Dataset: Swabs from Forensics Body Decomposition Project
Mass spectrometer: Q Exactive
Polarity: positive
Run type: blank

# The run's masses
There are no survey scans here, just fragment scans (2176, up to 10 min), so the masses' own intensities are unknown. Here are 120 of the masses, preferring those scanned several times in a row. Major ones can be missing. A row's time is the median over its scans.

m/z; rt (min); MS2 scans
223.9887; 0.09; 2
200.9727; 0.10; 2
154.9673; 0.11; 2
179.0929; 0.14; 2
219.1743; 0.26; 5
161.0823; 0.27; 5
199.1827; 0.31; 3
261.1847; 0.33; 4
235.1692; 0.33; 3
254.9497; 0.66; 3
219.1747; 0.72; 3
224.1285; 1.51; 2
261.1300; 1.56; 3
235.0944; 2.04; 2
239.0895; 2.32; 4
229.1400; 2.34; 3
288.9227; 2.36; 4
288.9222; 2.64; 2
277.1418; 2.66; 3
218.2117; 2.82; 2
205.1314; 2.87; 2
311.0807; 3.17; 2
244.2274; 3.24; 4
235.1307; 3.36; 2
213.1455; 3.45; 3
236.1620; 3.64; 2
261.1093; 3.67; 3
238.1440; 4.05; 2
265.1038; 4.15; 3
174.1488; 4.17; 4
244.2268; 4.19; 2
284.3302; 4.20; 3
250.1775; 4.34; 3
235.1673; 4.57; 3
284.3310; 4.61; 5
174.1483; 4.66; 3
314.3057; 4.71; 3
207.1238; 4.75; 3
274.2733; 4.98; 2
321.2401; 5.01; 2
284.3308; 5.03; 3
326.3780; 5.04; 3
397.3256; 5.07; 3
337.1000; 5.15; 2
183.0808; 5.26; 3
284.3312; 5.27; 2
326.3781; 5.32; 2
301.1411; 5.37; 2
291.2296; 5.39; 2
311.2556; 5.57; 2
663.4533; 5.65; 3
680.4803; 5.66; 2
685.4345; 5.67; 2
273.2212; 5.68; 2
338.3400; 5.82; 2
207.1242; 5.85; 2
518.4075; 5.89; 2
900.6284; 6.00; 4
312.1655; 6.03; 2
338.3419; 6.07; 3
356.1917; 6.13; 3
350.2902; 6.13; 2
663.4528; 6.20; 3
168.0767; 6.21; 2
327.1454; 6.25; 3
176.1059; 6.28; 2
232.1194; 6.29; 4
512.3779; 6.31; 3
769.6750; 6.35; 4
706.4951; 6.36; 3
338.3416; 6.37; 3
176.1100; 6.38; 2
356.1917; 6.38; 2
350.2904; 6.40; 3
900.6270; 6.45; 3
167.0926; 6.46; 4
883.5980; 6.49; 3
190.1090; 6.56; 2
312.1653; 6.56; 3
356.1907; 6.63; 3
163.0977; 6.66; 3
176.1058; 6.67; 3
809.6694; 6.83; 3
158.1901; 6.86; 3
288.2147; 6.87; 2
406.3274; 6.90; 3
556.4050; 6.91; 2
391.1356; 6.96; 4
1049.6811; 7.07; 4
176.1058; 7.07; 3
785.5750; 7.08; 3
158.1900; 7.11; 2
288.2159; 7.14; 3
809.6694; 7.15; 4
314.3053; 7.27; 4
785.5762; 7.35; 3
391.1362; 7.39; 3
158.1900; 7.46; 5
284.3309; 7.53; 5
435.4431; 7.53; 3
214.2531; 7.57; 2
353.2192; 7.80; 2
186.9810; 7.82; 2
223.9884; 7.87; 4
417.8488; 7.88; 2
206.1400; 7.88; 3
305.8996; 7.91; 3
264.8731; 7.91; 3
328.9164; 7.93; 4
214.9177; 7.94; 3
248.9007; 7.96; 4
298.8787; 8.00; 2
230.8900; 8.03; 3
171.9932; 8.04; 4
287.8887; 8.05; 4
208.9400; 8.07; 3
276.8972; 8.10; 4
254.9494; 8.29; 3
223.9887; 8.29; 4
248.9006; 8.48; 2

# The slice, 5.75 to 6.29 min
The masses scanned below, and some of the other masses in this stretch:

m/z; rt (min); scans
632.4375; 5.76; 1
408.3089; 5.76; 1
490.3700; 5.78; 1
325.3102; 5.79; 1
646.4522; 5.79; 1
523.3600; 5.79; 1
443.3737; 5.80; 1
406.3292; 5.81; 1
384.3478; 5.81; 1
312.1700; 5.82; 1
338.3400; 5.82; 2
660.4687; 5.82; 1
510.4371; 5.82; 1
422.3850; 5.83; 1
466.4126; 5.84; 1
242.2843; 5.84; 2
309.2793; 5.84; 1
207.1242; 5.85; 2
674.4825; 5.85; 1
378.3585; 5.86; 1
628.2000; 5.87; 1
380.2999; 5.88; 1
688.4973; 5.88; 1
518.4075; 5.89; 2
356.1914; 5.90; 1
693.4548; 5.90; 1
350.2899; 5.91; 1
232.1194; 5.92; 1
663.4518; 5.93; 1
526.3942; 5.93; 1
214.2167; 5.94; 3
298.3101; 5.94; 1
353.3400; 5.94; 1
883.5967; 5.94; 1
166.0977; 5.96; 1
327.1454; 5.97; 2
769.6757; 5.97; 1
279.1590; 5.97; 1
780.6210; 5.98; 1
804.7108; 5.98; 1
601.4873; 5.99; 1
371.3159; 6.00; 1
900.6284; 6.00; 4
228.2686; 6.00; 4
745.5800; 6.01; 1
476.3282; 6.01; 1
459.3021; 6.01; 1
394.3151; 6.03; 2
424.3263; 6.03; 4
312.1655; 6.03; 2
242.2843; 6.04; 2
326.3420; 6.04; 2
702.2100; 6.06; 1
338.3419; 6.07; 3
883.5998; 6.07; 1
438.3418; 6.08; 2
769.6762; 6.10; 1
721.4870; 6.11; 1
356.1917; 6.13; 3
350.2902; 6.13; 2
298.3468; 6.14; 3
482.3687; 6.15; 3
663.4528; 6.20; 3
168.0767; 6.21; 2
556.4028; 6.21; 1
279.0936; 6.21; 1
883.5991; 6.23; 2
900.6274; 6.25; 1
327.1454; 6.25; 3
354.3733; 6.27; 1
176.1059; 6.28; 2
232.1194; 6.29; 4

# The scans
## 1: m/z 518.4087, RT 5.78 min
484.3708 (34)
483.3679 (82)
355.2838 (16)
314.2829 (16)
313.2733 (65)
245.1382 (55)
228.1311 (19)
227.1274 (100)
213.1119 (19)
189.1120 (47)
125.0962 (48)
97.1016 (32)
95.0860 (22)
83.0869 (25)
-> Tentative composition C28H56NO7+.
Peak assignments:
- m/z 95.0860 C7H11+
- m/z 97.1016 C7H13+
- m/z 125.0962 C8H13O+
- m/z 189.1120 C9H17O4+
- m/z 213.1119 C11H17O4+
- m/z 227.1274 C12H19O4+
- m/z 245.1382 C12H21O5+
- m/z 313.2733 C19H37O3+
- m/z 355.2838 C21H39O4+
- m/z 483.3679 C28H51O6+ loss of H2O + NH3

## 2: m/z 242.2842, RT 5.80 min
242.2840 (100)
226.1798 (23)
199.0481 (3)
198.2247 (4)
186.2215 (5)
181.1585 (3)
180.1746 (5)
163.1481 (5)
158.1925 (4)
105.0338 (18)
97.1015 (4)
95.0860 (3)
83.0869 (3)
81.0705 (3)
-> Tentative composition C16H36N+. This spectrum alone may not be enough to confirm it.

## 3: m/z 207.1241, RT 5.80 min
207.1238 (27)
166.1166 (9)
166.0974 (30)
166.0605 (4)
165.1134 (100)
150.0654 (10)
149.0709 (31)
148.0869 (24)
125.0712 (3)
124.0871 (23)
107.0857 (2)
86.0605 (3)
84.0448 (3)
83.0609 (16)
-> Composition C10H15N4O+; not identified further. (p = 0.99).
Peak assignments:
- m/z 83.0609 C4H7N2+
- m/z 124.0871 C6H10N3+ loss of C4H5NO
- m/z 148.0869 C8H10N3+ loss of C2H5NO
- m/z 149.0709 C8H9N2O+ loss of C2H6N2
- m/z 165.1134 C8H13N4+ loss of C2H2O
- m/z 166.0974 C8H12N3O+ loss of C2H3N
- m/z 207.1238 C10H15N4O+ precursor

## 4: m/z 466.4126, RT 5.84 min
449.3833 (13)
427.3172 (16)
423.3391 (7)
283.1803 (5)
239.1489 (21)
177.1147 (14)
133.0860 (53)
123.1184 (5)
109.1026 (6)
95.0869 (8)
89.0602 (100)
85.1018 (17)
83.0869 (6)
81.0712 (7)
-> [M+NH4]+ of C25H52O6; a weak lead is CCCCCCCCCCCCCCCOCCOCCOCCOCCOCCO or something close to it. (p = 0.51). Class: Organooxygen compounds.
Peak assignments:
- m/z 85.1018 C6H13+
- m/z 239.1489 C10H23O6+
- m/z 449.3833 C25H53O6+ loss of NH3

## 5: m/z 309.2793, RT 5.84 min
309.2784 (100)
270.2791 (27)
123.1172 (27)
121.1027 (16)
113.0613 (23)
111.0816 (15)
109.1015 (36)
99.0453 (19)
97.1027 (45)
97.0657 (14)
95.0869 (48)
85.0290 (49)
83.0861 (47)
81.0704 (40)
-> Composition C20H37O2+; not identified further. (p = 1.00).
Peak assignments:
- m/z 81.0704 C6H9+
- m/z 83.0861 C6H11+
- m/z 85.0290 C4H5O2+
- m/z 97.0657 C6H9O+
- m/z 99.0453 C5H7O2+
- m/z 109.1015 C8H13+
- m/z 111.0816 C7H11O+
- m/z 123.1172 C9H15+
- m/z 309.2784 C20H37O2+ precursor

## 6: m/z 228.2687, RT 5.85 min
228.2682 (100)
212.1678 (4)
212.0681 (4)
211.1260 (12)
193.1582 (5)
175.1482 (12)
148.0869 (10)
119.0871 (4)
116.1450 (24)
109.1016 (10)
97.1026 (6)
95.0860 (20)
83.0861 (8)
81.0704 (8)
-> Composition C15H34N+; not identified further.

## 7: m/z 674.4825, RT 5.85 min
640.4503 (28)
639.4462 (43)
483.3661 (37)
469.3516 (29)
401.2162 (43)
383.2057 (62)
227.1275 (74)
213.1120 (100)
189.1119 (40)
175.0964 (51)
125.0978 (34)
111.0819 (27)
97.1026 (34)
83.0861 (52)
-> Tentative composition C36H68NO10+.
Peak assignments:
- m/z 83.0861 C6H11+
- m/z 175.0964 C8H15O4+
- m/z 189.1119 C9H17O4+
- m/z 213.1120 C11H17O4+
- m/z 227.1275 C12H19O4+
- m/z 401.2162 C20H33O8+
- m/z 469.3516 C27H49O6+
- m/z 639.4462 C36H63O9+ loss of H2O + NH3

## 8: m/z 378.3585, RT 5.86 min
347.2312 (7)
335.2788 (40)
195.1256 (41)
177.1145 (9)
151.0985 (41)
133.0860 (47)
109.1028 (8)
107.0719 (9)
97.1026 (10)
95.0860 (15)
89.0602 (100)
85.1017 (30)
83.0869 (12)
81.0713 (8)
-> [M+NH4]+ of C21H44O4; a weak lead is 2-[2-(2-pentadecoxyethoxy)ethoxy]ethanol, CCCCCCCCCCCCCCCOCCOCCOCCO or something close to it. (p = 0.51). Class: Organooxygen compounds. A better scan would help confirm this.
Peak assignments:
- m/z 85.1017 C6H13+
- m/z 95.0860 C7H11+

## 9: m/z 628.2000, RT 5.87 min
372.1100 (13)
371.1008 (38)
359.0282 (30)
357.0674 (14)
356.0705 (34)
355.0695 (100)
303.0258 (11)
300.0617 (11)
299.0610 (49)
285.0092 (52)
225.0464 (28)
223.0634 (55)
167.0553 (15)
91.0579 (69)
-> Likely siloxane background ion. (p = 0.95)

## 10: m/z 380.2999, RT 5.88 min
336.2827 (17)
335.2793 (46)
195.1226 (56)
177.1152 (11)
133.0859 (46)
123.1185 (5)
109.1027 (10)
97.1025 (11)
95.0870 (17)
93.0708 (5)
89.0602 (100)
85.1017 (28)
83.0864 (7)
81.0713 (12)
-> C19H42NO6+; most likely C19H38O6 as [M+NH4]+. No structure assigned. (p = 0.93).
Peak assignments:
- m/z 83.0864 C6H11+
- m/z 85.1017 C6H13+
- m/z 89.0602 C4H9O2+
- m/z 93.0708 C7H9+
- m/z 133.0859 C6H13O3+
- m/z 177.1152 C11H15NO+•
- m/z 195.1226 C8H19O5+
- m/z 335.2793 C18H39O5+ loss of CH3NO

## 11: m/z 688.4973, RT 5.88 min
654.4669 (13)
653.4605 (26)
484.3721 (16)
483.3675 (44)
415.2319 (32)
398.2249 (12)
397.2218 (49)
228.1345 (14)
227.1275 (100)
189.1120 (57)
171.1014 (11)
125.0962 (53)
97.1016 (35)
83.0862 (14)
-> Tentative composition C37H70NO10+.
Peak assignments:
- m/z 83.0862 C6H11+
- m/z 97.1016 C7H13+
- m/z 125.0962 C8H13O+
- m/z 171.1014 C9H15O3+
- m/z 189.1120 C9H17O4+
- m/z 227.1275 C12H19O4+
- m/z 415.2319 C21H35O8+
- m/z 483.3675 C28H51O6+

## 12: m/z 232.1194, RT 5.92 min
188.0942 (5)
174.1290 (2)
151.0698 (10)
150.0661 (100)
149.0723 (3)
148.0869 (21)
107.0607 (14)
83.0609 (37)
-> C11H14N5O+; most likely C11H13N5O as [M+H]+. No structure assigned. A better scan would help confirm this. (p = 0.78).
Peak assignments:
- m/z 83.0609 C4H7N2+
- m/z 107.0607 C6H7N2+
- m/z 148.0869 C8H10N3+ loss of C3H4N2O
- m/z 150.0661 C7H8N3O+ loss of C4H6N2
- m/z 188.0942 C9H10N5+ loss of C2H4O

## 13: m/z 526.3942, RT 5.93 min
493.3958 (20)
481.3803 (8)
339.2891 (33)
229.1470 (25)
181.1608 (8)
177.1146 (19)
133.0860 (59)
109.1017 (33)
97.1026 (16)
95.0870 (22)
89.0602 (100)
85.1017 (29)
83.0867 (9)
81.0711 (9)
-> Tentative composition C26H56NO9+. This spectrum alone may not be enough to confirm it. (p = 0.59).
Peak assignments:
- m/z 83.0867 C6H11+
- m/z 85.1017 C6H13+
- m/z 89.0602 C4H9O2+
- m/z 109.1017 C8H13+
- m/z 133.0860 C6H13O3+
- m/z 177.1146 C11H15NO+•
- m/z 229.1470 C15H19NO+•

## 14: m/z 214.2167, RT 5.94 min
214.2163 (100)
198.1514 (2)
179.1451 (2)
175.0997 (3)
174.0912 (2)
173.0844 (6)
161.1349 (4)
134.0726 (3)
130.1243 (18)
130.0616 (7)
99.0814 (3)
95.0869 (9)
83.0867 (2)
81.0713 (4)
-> Tentative composition C13H28NO+.

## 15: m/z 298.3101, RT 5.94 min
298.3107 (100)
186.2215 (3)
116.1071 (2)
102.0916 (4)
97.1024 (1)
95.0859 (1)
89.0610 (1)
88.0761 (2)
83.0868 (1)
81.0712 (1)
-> Tentative composition C19H40NO+. (p = 0.83).
Peak assignments:
- m/z 88.0761 C4H10NO+
- m/z 95.0859 C7H11+
- m/z 97.1024 C7H13+
- m/z 102.0916 C5H12NO+
- m/z 116.1071 C6H14NO+
- m/z 186.2215 C12H28N+
- m/z 298.3107 C19H40NO+ precursor

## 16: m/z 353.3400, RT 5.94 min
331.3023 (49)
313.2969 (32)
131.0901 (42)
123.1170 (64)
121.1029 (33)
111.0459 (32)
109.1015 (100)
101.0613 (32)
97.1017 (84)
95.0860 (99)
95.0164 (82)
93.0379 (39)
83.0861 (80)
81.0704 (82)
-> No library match. Formula candidates: C23H45O2+ 0.17. By mass alone: 123.1170 C9H15+, 109.1015 C8H13+, 97.1017 C7H13+, 95.0860 C7H11+, 83.0861 C6H11+, 81.0704 C6H9+.

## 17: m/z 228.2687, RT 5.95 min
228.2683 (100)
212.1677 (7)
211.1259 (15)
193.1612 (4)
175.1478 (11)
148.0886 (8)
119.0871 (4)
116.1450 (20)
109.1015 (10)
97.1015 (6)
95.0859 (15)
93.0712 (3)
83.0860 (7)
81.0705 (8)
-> Composition C15H34N+; not identified further.

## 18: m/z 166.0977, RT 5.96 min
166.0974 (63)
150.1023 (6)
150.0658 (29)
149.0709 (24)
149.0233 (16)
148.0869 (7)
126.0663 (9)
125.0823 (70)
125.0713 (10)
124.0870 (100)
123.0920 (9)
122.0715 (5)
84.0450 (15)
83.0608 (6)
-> Composition C8H12N3O+; not identified further. (p = 0.99).
Peak assignments:
- m/z 83.0608 C4H7N2+ loss of C4H5NO
- m/z 84.0450 C4H6NO+ loss of C4H6N2
- m/z 122.0715 C6H8N3+ loss of C2H4O
- m/z 123.0920 C7H11N2+ loss of HNCO
- m/z 124.0870 C6H10N3+ loss of C2H2O
- m/z 125.0713 C6H9N2O+ loss of C2H3N
- m/z 126.0663 C5H8N3O+ loss of C3H4
- m/z 148.0869 C8H10N3+ loss of H2O
- m/z 149.0709 C8H9N2O+ loss of NH3
- m/z 150.0658 C7H8N3O+ loss of CH4
- m/z 166.0974 C8H12N3O+ precursor

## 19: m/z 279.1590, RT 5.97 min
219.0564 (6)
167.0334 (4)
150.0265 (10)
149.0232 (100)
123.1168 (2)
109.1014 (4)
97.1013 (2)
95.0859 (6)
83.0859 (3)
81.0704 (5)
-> [M+H]+ of C16H22O4; a weak lead is Dibutyl phthalate, CCCCOC(=O)c1ccccc1C(=O)OCCCC or something close to it. (p = 0.65).
Peak assignments:
- m/z 81.0704 C6H9+
- m/z 95.0859 C7H11+
- m/z 149.0232 C8H5O3+
- m/z 167.0334 C8H7O4+

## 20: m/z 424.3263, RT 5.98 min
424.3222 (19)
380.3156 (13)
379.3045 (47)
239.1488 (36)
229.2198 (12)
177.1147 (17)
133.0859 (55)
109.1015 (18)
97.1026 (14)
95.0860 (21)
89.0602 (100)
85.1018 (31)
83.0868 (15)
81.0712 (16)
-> Tentative composition C21H46NO7+. (p = 0.58).
Candidates for C21H42O7 [M+NH4]+, with the chance of each:
- CCCCCCCCCCOCCOCCOCCOCCOCCOC=O (in silico) (0.13)
- other (0.87)
Peak assignments:
- m/z 85.1018 C6H13+
- m/z 89.0602 C4H9O2+
- m/z 95.0860 C7H11+
- m/z 109.1015 C8H13+
- m/z 133.0859 C6H13O3+
- m/z 177.1147 C11H15NO+•
- m/z 239.1488 C10H23O6+
- m/z 379.3045 C20H43O6+ loss of CH3NO

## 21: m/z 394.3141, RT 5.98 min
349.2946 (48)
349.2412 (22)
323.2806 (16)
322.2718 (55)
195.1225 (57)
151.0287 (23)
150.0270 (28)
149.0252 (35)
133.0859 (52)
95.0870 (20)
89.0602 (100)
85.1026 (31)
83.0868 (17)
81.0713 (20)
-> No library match. No confident formula. Losses from the precursor: CH3NO to 349.2946. By mass alone: 89.0602 C4H9O2+. Often a marker: 89.0602 (polyethylene glycol unit); isomers are possible.

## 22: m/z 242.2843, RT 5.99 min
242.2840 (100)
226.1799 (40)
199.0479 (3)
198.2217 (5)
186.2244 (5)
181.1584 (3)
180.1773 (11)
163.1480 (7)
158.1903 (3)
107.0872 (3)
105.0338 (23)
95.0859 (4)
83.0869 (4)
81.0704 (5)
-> Tentative composition C16H36N+. This spectrum alone may not be enough to confirm it.

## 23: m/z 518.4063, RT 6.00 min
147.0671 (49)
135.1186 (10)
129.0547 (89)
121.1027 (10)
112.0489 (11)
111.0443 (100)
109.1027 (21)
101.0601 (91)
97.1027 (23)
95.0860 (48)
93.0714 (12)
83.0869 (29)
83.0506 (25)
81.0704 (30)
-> Tentative composition C28H56NO7+.
Peak assignments:
- m/z 81.0704 C6H9+
- m/z 95.0860 C7H11+
- m/z 101.0601 C5H9O2+
- m/z 111.0443 C6H7O2+
- m/z 129.0547 C6H9O3+

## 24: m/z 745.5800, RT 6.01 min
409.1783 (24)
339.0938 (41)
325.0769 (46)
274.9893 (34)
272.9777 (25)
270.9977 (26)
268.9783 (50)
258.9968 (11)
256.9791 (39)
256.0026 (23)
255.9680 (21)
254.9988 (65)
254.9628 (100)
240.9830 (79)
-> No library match. No confident formula.

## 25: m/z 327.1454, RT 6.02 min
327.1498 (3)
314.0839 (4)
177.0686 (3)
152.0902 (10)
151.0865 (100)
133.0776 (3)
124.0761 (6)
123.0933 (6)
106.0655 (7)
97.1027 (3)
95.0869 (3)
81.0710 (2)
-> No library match. Formula candidates: C17H19N4O3+ 0.47. By mass alone: 124.0761 C7H10NO+, 106.0655 C7H8N+.

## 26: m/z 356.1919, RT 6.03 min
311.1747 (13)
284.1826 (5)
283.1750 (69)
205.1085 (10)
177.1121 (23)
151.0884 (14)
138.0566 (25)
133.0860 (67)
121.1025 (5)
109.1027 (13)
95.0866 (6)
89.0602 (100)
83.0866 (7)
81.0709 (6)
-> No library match. Formula candidates: C14H30NO9+ 0.45. By mass alone: 89.0602 C4H9O2+, 81.0709 C6H9+. Often a marker: 89.0602 (polyethylene glycol unit); isomers are possible.

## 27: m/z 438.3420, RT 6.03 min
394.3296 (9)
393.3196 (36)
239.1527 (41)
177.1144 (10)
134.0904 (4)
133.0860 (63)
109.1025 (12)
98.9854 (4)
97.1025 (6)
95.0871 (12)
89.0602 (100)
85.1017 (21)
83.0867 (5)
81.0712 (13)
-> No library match. Formula candidates: C22H48NO7+ 0.53. The first would be C22H44O7 as [M+NH4]+. Under C22H48NO7+: peaks explained: 133.0860 C6H13O3+, 89.0602 C4H9O2+, 85.1017 C6H13+, 83.0867 C6H11+.

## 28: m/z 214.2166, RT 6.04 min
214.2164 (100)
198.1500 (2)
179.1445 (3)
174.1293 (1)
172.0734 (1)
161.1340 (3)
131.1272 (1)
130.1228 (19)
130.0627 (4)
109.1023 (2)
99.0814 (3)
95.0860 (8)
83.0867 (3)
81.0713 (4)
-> C13H28NO+; most likely C13H27NO as [M+H]+. No structure assigned. (p = 0.77).
Peak assignments:
- m/z 83.0867 C6H11+
- m/z 95.0860 C7H11+
- m/z 99.0814 C6H11O+
- m/z 109.1023 C8H13+
- m/z 130.1228 C7H16NO+ loss of C6H12
- m/z 214.2164 C13H28NO+ precursor

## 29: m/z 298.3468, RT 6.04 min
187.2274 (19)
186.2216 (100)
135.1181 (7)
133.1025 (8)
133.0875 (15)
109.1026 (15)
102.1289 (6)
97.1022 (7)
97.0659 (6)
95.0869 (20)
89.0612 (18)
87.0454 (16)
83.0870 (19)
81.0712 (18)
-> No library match. No confident formula. By mass alone: 97.1022 C7H13+.

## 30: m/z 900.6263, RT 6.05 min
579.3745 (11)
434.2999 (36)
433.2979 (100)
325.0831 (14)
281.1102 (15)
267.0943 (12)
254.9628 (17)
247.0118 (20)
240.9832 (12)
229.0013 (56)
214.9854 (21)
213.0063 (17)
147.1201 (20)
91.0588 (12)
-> Tentative composition C43H91NNaO16+. This ion alone may not settle the call. (p = 0.53).
Peak assignments:
- m/z 433.2979 C26H41O5+
- m/z 579.3745 C27H56NaO11+

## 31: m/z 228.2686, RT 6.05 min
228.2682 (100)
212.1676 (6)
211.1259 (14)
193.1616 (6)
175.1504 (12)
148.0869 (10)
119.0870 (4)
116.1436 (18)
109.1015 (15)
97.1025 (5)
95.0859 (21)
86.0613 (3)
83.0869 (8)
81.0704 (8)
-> Composition C15H34N+; not identified further.

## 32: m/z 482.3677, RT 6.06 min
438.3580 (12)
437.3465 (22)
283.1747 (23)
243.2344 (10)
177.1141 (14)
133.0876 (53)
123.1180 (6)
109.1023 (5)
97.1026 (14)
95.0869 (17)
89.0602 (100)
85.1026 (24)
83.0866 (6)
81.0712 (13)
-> Tentative composition C24H52NO8+. A better scan would help confirm this.

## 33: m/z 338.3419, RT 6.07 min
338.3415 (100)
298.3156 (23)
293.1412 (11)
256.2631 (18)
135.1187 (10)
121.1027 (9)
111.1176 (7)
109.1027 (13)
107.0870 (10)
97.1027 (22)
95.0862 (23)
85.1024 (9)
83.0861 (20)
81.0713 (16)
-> C22H44NO+; most likely C22H43NO as [M+H]+. No structure assigned.

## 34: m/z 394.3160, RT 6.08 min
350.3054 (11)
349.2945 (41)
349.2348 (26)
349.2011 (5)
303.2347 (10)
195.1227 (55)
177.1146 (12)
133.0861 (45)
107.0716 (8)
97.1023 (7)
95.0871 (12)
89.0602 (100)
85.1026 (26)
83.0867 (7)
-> C20H44NO6+; most likely C20H40O6 as [M+NH4]+. No structure assigned. (p = 0.89).
Candidates for C20H40O6 [M+NH4]+, with the chance of each:
- CCCCCCCCCCCOCCOCCOCCOCCOC=O (in silico) (0.11)
- CCCCCCCCC=COCCOCCOCCOCCOCCO (in silico) (0.03)
- other (0.86)
Peak assignments:
- m/z 83.0867 C6H11+
- m/z 89.0602 C4H9O2+
- m/z 97.1023 C7H13+
- m/z 133.0861 C6H13O3+
- m/z 177.1146 C11H15NO+•
- m/z 195.1227 C8H19O5+
- m/z 349.2945 C19H41O5+ loss of CH3NO

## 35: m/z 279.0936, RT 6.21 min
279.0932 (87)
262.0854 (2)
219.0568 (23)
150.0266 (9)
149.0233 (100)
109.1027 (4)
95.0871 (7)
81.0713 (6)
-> Tentative composition C18H16OP+. This spectrum alone may not be enough to confirm it. Much of the strong signal is not assigned to this ion.

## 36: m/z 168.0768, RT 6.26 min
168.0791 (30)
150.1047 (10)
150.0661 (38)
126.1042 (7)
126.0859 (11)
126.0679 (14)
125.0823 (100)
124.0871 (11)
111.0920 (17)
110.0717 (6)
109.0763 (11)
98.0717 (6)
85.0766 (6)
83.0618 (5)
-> Composition C7H10N3O2+; not identified further. Much of the strong signal is not assigned to this ion.

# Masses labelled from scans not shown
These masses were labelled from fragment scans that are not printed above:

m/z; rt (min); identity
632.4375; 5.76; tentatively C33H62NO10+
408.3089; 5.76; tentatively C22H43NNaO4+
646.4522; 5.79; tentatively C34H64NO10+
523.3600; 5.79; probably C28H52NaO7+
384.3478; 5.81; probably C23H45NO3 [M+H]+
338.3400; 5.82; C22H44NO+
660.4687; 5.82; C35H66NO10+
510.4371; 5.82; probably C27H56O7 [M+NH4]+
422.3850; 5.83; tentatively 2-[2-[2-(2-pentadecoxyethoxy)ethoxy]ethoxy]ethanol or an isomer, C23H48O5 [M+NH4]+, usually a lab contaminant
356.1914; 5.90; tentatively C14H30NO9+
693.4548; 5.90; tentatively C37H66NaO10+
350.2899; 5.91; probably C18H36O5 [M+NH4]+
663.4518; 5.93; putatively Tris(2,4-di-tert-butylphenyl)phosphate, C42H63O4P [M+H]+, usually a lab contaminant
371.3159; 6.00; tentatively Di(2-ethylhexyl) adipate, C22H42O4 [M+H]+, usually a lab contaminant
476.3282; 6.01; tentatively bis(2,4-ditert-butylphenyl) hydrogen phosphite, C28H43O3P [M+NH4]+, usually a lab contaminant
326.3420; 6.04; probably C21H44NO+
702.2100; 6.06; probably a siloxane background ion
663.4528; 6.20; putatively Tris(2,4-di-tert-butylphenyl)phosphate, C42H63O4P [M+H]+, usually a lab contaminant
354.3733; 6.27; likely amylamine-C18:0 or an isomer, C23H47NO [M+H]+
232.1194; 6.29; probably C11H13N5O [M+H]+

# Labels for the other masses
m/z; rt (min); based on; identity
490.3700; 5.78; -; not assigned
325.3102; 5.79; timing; probably [M+H-2H2O]+ of the molecule that gives 378.3585 (tentatively 2-[2-(2-pentadecoxyethoxy)ethoxy]ethanol or an isomer), usually a lab contaminant
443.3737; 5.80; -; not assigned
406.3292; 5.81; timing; probably [M+Na]+ of the molecule that gives 384.3478 (C23H45NO3)
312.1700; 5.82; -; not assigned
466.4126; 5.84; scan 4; tentatively CCCCCCCCCCCCCCCOCCOCCOCCOCCOCCO or an isomer, C25H52O6 [M+NH4]+, usually a lab contaminant
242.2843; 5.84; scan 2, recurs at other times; tentatively C16H36N+ (perhaps background, or a peak's tail)
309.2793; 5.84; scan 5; C20H37O2+
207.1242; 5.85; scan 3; C10H15N4O+
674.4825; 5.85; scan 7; tentatively C36H68NO10+
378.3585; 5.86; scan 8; tentatively 2-[2-(2-pentadecoxyethoxy)ethoxy]ethanol or an isomer, C21H44O4 [M+NH4]+, usually a lab contaminant
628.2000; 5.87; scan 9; probably a siloxane background ion
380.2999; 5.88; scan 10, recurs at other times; probably C19H38O6 [M+NH4]+ (perhaps background, or a peak's tail)
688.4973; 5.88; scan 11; tentatively C37H70NO10+
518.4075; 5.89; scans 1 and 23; tentatively C28H56NO7+
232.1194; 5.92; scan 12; probably C11H13N5O [M+H]+
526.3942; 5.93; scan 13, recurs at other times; tentatively C26H56NO9+ (perhaps background, or a peak's tail)
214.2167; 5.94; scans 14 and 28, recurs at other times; probably C13H27NO [M+H]+ (perhaps background, or a peak's tail)
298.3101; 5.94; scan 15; tentatively C19H40NO+
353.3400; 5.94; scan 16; not assigned
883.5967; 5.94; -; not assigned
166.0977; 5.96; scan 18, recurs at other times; C8H12N3O+ (perhaps background, or a peak's tail)
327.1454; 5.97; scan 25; not assigned
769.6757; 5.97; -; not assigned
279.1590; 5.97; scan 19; tentatively Dibutyl phthalate or an isomer, C16H22O4 [M+H]+, usually a lab contaminant
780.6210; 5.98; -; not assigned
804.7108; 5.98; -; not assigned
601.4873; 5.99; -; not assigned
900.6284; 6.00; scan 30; tentatively C43H91NNaO16+
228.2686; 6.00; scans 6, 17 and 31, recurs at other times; probably C15H34N+ (perhaps background, or a peak's tail)
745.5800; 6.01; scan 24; not assigned
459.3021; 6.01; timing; probably [M+H]+ of the molecule that gives 476.3282 (C28H43O3P), usually a lab contaminant
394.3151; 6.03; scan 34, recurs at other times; probably C20H40O6 [M+NH4]+ (perhaps background, or a peak's tail)
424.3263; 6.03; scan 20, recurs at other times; tentatively C21H46NO7+ (perhaps background, or a peak's tail)
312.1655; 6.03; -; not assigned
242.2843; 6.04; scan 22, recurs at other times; tentatively C16H36N+ (perhaps background, or a peak's tail)
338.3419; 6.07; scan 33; probably C22H43NO [M+H]+
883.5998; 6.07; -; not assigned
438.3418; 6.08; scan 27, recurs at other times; not assigned (perhaps background, or a peak's tail)
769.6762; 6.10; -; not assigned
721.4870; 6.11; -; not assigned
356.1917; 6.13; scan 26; not assigned
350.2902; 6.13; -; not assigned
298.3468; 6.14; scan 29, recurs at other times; not assigned (perhaps background, or a peak's tail)
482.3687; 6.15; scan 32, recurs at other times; tentatively C24H52NO8+ (perhaps background, or a peak's tail)
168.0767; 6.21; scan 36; probably C7H10N3O2+ (the spectrum may be mixed)
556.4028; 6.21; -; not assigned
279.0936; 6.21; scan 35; tentatively C18H16OP+ (the spectrum may be mixed)
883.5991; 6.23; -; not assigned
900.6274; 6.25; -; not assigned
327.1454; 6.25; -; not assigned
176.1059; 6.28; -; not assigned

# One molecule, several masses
- At 5.81 min, 2 masses probably come from one molecule, C23H45NO3: 384.3478 [M+H]+ and 406.3292 [M+Na]+.
- At 5.86 min, 2 masses probably come from one molecule, tentatively 2-[2-(2-pentadecoxyethoxy)ethoxy]ethanol or an isomer (C21H44O4), usually a lab contaminant: 378.3585 [M+NH4]+ and 325.3102 [M+H-2H2O]+.
- At 6.01 min, 2 masses probably come from one molecule, tentatively bis(2,4-ditert-butylphenyl) hydrogen phosphite (C28H43O3P), usually a lab contaminant: 476.3282 [M+NH4]+ and 459.3021 [M+H]+.